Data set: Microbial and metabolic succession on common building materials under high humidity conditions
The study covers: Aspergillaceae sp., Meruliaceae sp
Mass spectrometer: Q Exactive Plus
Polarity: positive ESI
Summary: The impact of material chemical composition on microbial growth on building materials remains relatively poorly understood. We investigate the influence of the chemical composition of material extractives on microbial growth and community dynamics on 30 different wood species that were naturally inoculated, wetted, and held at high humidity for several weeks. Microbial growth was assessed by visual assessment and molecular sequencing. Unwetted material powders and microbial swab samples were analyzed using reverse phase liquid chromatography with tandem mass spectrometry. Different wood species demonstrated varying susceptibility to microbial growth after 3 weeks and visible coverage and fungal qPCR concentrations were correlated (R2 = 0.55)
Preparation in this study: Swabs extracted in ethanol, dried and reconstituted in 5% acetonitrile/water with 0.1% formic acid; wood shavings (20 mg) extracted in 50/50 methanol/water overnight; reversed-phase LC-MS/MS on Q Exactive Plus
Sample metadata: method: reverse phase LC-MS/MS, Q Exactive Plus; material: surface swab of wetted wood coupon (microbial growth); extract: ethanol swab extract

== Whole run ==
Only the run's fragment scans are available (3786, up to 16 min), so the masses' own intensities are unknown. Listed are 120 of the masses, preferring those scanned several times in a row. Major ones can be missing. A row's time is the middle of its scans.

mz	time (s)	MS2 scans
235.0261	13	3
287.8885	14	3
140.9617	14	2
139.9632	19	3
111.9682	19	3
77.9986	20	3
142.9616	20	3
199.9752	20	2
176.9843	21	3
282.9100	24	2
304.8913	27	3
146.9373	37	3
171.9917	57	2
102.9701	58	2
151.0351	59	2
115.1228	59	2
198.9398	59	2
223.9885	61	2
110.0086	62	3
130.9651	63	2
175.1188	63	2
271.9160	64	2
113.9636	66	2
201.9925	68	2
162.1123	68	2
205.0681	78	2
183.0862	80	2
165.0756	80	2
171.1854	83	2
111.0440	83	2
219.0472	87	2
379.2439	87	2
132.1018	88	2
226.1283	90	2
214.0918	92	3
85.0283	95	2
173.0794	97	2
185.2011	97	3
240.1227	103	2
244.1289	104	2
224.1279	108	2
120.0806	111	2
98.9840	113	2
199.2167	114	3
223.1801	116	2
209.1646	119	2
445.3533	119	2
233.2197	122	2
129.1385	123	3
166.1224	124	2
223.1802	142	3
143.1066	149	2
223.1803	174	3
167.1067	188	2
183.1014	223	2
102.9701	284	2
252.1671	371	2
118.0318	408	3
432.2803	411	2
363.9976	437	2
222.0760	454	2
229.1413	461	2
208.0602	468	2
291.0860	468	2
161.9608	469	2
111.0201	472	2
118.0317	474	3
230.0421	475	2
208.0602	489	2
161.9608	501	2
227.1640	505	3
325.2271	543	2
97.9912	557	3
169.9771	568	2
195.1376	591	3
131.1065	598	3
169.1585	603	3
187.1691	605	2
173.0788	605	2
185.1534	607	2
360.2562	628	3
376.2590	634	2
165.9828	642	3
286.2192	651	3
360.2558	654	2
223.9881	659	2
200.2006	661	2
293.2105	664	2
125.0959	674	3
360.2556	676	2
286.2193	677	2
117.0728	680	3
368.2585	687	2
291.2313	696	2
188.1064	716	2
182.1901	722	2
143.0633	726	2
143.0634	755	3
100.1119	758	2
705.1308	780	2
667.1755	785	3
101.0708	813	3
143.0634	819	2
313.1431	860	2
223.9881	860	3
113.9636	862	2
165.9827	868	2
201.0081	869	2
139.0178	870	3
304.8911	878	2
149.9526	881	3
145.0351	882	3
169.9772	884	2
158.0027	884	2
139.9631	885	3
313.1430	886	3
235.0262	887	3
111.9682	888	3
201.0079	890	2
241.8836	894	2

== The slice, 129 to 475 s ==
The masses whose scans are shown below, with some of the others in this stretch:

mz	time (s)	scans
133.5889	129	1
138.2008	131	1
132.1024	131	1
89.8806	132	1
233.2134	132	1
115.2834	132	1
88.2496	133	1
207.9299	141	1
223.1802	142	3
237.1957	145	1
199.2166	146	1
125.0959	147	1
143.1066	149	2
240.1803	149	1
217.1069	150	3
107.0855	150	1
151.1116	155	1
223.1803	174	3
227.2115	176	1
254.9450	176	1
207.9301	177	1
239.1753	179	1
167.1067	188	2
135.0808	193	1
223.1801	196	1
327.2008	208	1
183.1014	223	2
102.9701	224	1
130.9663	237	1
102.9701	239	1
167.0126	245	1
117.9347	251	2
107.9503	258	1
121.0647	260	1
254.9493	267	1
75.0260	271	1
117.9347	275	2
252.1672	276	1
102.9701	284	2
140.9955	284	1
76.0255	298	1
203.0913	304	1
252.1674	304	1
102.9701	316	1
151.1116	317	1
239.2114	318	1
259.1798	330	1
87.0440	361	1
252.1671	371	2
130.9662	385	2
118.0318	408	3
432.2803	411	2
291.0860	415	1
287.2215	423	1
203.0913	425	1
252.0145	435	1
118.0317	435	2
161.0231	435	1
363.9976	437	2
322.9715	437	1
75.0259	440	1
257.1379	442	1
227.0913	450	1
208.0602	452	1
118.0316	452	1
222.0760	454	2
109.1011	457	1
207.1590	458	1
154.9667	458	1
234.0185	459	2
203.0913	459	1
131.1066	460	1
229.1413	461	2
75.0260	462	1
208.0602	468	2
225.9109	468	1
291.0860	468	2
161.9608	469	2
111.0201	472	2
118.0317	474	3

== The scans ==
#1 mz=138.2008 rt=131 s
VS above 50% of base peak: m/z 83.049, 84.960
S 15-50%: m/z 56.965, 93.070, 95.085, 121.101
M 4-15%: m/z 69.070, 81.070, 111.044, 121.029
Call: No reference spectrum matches. Formula: undetermined.

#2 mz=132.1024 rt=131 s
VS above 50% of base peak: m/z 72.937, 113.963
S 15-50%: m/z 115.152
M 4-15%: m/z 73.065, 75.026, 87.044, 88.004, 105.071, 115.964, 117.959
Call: Best ion formula, uncertain: C6H14NO2+. A better scan would help confirm this. Some main peaks are unassigned, so the spectrum may be mixed.

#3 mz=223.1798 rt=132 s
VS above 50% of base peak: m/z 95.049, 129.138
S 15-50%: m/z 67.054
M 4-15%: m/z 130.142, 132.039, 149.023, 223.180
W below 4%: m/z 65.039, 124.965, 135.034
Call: Ion C13H23N2O+, likely [M+H]+ of C13H22N2O; structure open. Estimated probability 0.99.
Chance of each structure for C13H22N2O [M+H]+:
- Nigragillin, CC=CC=CC(=O)N1CC(C)N(C)CC1C 0.28
- 1-(2,4,6-trimethylpiperazin-1-yl)hexa-2,4-dien-1-one, CC=CC=CC(=O)N1C(C)CN(C)CC1C 0.10
- other 0.62
Annotated peaks:
- 67.054: C5H7+
- 95.049: C6H7O+
- 129.138: C7H17N2+ loss of C6H6O
- 223.180: precursor

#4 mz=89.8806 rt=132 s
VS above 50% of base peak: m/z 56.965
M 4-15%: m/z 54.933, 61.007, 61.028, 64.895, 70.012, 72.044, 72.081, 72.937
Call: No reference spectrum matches. Formula: undetermined.

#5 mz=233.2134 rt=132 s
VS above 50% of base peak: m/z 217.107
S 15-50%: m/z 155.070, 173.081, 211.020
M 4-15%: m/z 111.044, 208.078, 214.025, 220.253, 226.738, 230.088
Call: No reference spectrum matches. Formula: undetermined.

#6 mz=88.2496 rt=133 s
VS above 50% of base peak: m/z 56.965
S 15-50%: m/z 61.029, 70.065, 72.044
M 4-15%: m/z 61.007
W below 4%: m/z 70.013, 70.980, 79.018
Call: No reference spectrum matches. Formula: undetermined.

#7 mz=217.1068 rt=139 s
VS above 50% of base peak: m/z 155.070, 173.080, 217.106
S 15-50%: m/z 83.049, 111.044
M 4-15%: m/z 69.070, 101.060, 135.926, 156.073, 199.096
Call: [M+H]+ of C10H16O5; best candidate, uncertain: Lactone G (AA-DEG), O=C1CCCCC(=O)OCCOCCO1. Estimated probability 0.61.
Chance of each structure for C10H16O5 [M+H]+:
- Lactone G (AA-DEG), O=C1CCCCC(=O)OCCOCCO1 0.61
- other 0.39
Annotated peaks:
- 69.070: C5H9+
- 83.049: C5H7O+
- 101.060: C5H9O2+
- 111.044: C6H7O2+
- 155.070: C8H11O3+ loss of C2H6O2
- 173.080: C8H13O4+ loss of C2H4O
- 199.096: C10H15O4+ loss of H2O
- 217.106: precursor

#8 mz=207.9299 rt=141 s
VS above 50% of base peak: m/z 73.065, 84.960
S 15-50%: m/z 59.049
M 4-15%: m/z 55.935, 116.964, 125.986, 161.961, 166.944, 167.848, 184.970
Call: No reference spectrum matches. Formula: undetermined.

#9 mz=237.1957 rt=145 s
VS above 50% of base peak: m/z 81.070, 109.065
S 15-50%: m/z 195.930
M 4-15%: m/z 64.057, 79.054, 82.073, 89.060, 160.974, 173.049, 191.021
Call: Ion C14H25N2O+, likely [M+H]+ of C14H24N2O; structure open. Estimated probability 0.80.
Annotated peaks:
- 79.054: C6H7+
- 81.070: C6H9+
- 109.065: C7H9O+

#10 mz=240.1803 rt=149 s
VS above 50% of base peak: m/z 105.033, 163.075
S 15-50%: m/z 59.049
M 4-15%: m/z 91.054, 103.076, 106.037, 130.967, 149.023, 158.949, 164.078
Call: Ion formula C10H26NO5+; adduct and structure open.

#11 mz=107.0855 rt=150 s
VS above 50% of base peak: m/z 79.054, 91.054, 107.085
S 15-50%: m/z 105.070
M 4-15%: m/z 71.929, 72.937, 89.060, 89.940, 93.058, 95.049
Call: Ion formula C8H11+; adduct and structure open. Estimated probability 1.00.
Chance of each structure for C8H12O [M+H-H2O]+:
- 2,5-dimethylcyclohexa-2,4-dien-1-ol, CC1=CC=C(C)C(O)C1 0.07
- 1,5-dimethylcyclohexa-2,4-dien-1-ol, CC1=CC=CC(C)(O)C1 0.06
- 1,4-dimethylcyclohexa-2,4-dien-1-ol, CC1=CCC(C)(O)C=C1 0.05
- other 0.82
Annotated peaks:
- 79.054: C6H7+ loss of C2H4
- 91.054: C7H7+ loss of CH4
- 107.085: precursor

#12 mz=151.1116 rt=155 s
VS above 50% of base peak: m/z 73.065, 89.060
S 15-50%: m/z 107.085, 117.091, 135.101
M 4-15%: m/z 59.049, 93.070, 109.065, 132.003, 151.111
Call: Ion formula C10H15O+; adduct and structure open. Estimated probability 1.00.
Annotated peaks:
- 59.049: C3H7O+ loss of C7H8
- 73.065: C4H9O+ loss of C6H6
- 93.070: C7H9+ loss of C3H6O
- 107.085: C8H11+ loss of C2H4O
- 109.065: C7H9O+ loss of C3H6
- 151.111: precursor

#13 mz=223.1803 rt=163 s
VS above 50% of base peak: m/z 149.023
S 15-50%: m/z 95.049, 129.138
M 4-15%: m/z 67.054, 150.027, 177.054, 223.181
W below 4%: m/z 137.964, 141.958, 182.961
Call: Ion formula C13H23N2O+; adduct and structure open. A better scan would help confirm this. Some main peaks are unassigned, so the spectrum may be mixed.

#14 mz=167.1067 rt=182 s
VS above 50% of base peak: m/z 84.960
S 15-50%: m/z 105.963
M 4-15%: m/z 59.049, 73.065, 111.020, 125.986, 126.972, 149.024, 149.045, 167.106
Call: Ion C10H15O2+, likely [M+H]+ of C10H14O2; structure open. Some main peaks are unassigned, so the spectrum may be mixed.

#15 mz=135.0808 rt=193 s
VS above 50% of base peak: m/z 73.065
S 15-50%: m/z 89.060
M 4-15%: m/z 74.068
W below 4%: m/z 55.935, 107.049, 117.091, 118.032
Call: Ion formula C9H11O+; adduct and structure open.

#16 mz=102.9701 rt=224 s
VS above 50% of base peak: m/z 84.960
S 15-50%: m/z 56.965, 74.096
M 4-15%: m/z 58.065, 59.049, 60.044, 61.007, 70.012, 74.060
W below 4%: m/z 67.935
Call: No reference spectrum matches. Formula: undetermined. Precursor loses H2O to 84.960, CH2O2 to 56.965.

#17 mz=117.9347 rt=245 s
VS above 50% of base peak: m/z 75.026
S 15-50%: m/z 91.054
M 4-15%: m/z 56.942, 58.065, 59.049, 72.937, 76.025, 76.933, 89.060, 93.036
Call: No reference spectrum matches. Formula: undetermined.

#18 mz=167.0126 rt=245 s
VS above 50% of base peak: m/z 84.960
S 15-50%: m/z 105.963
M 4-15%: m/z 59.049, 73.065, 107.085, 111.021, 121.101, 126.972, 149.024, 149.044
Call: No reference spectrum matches. Formula: undetermined.

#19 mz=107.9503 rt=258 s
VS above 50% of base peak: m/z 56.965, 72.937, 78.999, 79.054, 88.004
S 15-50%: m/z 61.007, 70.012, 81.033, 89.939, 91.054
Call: Reads as iron adduct ion (FeH4O3+). Estimated probability 0.96.

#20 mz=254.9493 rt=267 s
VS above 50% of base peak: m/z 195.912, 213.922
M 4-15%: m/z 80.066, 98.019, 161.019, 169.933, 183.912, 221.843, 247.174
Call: Reads as inorganic or metal-containing ion. Estimated probability 0.80.

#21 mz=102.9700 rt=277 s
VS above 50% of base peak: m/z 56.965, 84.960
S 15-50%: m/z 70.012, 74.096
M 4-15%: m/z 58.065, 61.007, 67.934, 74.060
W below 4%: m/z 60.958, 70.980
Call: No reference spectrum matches. Formula: undetermined. Precursor loses H2O to 84.960, CH2O2 to 56.965.

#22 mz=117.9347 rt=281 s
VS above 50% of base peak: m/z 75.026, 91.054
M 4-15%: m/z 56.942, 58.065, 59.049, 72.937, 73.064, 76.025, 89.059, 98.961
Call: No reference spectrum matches. Formula: undetermined.

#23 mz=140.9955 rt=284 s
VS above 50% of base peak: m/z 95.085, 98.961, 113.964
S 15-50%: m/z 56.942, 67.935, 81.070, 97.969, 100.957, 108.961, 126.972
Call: Reads as inorganic or metal-containing ion. Estimated probability 0.80.

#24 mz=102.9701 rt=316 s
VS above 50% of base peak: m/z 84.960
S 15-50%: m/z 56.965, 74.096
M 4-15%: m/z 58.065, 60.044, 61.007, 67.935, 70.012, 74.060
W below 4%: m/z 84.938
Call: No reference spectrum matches. Formula: undetermined. Precursor loses H2O to 84.960, CH2O2 to 56.965.

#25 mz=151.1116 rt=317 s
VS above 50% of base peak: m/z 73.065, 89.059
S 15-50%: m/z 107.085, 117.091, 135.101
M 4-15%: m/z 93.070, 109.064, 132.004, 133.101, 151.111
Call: Ion formula C10H15O+; adduct and structure open. Estimated probability 1.00.
Annotated peaks:
- 73.065: C4H9O+ loss of C6H6
- 93.070: C7H9+ loss of C3H6O
- 107.085: C8H11+ loss of C2H4O
- 109.064: C7H9O+ loss of C3H6
- 133.101: C10H13+ loss of H2O
- 151.111: precursor

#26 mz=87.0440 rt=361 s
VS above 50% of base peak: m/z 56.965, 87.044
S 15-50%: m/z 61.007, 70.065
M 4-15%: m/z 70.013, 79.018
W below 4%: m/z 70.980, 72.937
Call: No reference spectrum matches. Formula: undetermined.

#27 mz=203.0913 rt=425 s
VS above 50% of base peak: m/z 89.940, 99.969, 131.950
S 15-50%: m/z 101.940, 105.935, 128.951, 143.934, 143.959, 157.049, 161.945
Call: Reads as inorganic or metal-containing ion. Estimated probability 0.80.

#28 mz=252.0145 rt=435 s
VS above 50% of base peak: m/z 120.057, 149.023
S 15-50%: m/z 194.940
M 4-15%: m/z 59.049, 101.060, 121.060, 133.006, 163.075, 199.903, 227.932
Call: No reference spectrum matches. Formula: undetermined.

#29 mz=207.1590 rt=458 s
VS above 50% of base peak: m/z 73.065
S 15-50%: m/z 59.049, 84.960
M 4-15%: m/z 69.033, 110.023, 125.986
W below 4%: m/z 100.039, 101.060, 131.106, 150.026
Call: Ion C10H23O4+, likely [M+H]+ of C10H22O4; structure open. Estimated probability 0.96. Likely class: Organooxygen compounds.
Chance of each structure for C10H22O4 [M+H]+:
- COCC(C)OCC(C)OCC(C)O 0.35
- 2-[2-(2-methoxypropoxy)propoxy]propan-1-ol, COC(C)COC(C)COC(C)CO 0.04
- other 0.61
Annotated peaks:
- 59.049: C3H7O+
- 69.033: C4H5O+
- 73.065: C4H9O+

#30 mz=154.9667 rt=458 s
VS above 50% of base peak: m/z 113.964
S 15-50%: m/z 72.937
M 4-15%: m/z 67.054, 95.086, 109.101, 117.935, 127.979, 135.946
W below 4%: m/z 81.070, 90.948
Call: Reads as inorganic or metal-containing ion. Estimated probability 0.80.

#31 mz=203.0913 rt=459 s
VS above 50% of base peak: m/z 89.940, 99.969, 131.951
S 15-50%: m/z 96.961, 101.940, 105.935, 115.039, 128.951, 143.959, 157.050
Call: Reads as inorganic or metal-containing ion. Estimated probability 0.80.

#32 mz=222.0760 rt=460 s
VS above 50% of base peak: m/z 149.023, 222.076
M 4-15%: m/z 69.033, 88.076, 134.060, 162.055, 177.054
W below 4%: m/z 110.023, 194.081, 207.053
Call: Ion formula C11H12NO4+; adduct and structure open. Estimated probability 0.99.
Annotated peaks:
- 69.033: C4H5O+
- 134.060: C8H8NO+ loss of C3H4O3
- 149.023: C8H5O3+ loss of C3H7NO
- 162.055: C9H8NO2+ loss of C2H4O2
- 177.054: C10H9O3+ loss of CH3NO
- 222.076: precursor

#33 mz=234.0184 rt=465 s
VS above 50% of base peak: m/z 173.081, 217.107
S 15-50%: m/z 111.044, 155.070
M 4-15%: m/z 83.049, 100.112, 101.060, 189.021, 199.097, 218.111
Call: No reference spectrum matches. Formula: undetermined. By mass alone: 83.049 C5H7O+.

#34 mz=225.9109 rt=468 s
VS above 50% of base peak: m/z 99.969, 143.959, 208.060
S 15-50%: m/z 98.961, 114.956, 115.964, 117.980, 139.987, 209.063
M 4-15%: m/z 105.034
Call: Reads as inorganic or metal-containing ion. Estimated probability 0.65.

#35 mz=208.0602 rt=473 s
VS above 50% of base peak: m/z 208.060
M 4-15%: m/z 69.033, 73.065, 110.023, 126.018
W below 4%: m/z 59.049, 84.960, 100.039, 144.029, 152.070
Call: Ion C10H10NO4+, likely [M+H]+ of C10H9NO4; structure open. Estimated probability 0.76.
Chance of each structure for C10H9NO4 [M+H]+:
- Pyranonigrin S, CC=Cc1oc2c(c(=O)c1O)C(=O)NC2 0.41
- CC=Cc1oc2c(c(=O)c1O)NCC2=O 0.04
- other 0.55
Annotated peaks:
- 69.033: C4H5O+
- 100.039: C4H6NO2+
- 110.023: C5H4NO2+ loss of C5H6O2
- 126.018: C5H4NO3+ loss of C5H6O
- 144.029: C5H6NO4+ loss of C5H4
- 152.070: C8H10NO2+ loss of C2O2
- 208.060: precursor

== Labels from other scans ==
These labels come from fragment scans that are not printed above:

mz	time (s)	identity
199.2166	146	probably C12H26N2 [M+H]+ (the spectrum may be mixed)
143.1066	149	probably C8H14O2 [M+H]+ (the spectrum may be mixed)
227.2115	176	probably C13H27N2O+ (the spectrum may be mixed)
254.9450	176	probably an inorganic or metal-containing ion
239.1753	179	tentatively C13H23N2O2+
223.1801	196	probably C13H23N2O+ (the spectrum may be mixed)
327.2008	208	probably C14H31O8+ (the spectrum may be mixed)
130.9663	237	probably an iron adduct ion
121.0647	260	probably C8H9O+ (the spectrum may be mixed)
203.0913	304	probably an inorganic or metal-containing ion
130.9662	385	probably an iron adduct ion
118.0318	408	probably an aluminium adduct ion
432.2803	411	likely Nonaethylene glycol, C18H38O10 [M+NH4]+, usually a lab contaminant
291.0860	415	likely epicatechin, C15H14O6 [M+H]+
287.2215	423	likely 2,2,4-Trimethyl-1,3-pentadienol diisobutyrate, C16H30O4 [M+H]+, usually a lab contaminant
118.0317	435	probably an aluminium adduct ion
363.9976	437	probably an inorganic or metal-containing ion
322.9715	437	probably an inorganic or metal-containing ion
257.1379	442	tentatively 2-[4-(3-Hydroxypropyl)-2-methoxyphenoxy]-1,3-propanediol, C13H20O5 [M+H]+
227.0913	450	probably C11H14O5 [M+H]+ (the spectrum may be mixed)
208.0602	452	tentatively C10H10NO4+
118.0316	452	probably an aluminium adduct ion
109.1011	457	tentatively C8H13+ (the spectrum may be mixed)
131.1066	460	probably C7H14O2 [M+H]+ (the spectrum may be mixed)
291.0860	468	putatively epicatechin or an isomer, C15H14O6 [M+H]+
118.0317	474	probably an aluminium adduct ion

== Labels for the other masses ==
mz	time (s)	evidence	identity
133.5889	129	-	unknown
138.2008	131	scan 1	unknown
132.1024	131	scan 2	tentatively C6H14NO2+ (the spectrum may be mixed)
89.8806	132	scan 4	unknown
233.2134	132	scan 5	unknown
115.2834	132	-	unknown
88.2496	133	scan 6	unknown
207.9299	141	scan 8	unknown
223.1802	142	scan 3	probably C13H22N2O [M+H]+
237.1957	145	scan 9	probably C14H24N2O [M+H]+
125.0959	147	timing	probably [M+H-H2O]+ of the molecule that gives 143.1066 (C8H14O2)
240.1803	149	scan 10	probably C10H26NO5+
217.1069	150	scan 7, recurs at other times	tentatively Lactone G (AA-DEG), C10H16O5 [M+H]+, usually a lab contaminant (perhaps background, or a peak's tail)
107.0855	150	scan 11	C8H11+
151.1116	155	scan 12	C10H15O+
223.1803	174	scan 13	probably C13H23N2O+ (the spectrum may be mixed)
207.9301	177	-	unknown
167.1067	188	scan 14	probably C10H14O2 [M+H]+ (the spectrum may be mixed)
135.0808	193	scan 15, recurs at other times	probably C9H11O+ (perhaps background, or a peak's tail)
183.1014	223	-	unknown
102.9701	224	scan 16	unknown
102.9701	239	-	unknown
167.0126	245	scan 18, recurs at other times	unknown (perhaps background, or a peak's tail)
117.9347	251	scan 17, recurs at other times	unknown (perhaps background, or a peak's tail)
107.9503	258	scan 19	probably an iron adduct ion
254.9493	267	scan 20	probably an inorganic or metal-containing ion
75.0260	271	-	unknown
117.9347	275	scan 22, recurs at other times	unknown (perhaps background, or a peak's tail)
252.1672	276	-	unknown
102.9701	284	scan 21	unknown
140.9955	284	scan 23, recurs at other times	probably an inorganic or metal-containing ion (perhaps background, or a peak's tail)
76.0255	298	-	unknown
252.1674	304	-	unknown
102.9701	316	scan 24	unknown
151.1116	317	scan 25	C10H15O+
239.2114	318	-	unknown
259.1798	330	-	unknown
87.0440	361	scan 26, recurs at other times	unknown (perhaps background, or a peak's tail)
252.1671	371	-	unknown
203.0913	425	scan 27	probably an inorganic or metal-containing ion
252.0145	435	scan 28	unknown
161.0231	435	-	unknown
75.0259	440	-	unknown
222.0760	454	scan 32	C11H12NO4+
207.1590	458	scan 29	probably C10H22O4 [M+H]+
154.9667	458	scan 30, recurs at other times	probably an inorganic or metal-containing ion (perhaps background, or a peak's tail)
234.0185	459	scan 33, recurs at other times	unknown (perhaps background, or a peak's tail)
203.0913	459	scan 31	probably an inorganic or metal-containing ion
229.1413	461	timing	probably [M+Na]+ of the molecule that gives 207.1590 (C10H22O4)
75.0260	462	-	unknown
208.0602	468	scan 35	probably C10H9NO4 [M+H]+
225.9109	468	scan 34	probably an inorganic or metal-containing ion
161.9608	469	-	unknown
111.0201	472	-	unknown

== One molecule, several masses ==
- At 149 s, 2 masses probably come from one molecule, C8H14O2: 143.1066 [M+H]+ and 125.0959 [M+H-H2O]+.
- At 458 s, 2 masses probably come from one molecule, C10H22O4: 207.1590 [M+H]+ and 229.1413 [M+Na]+.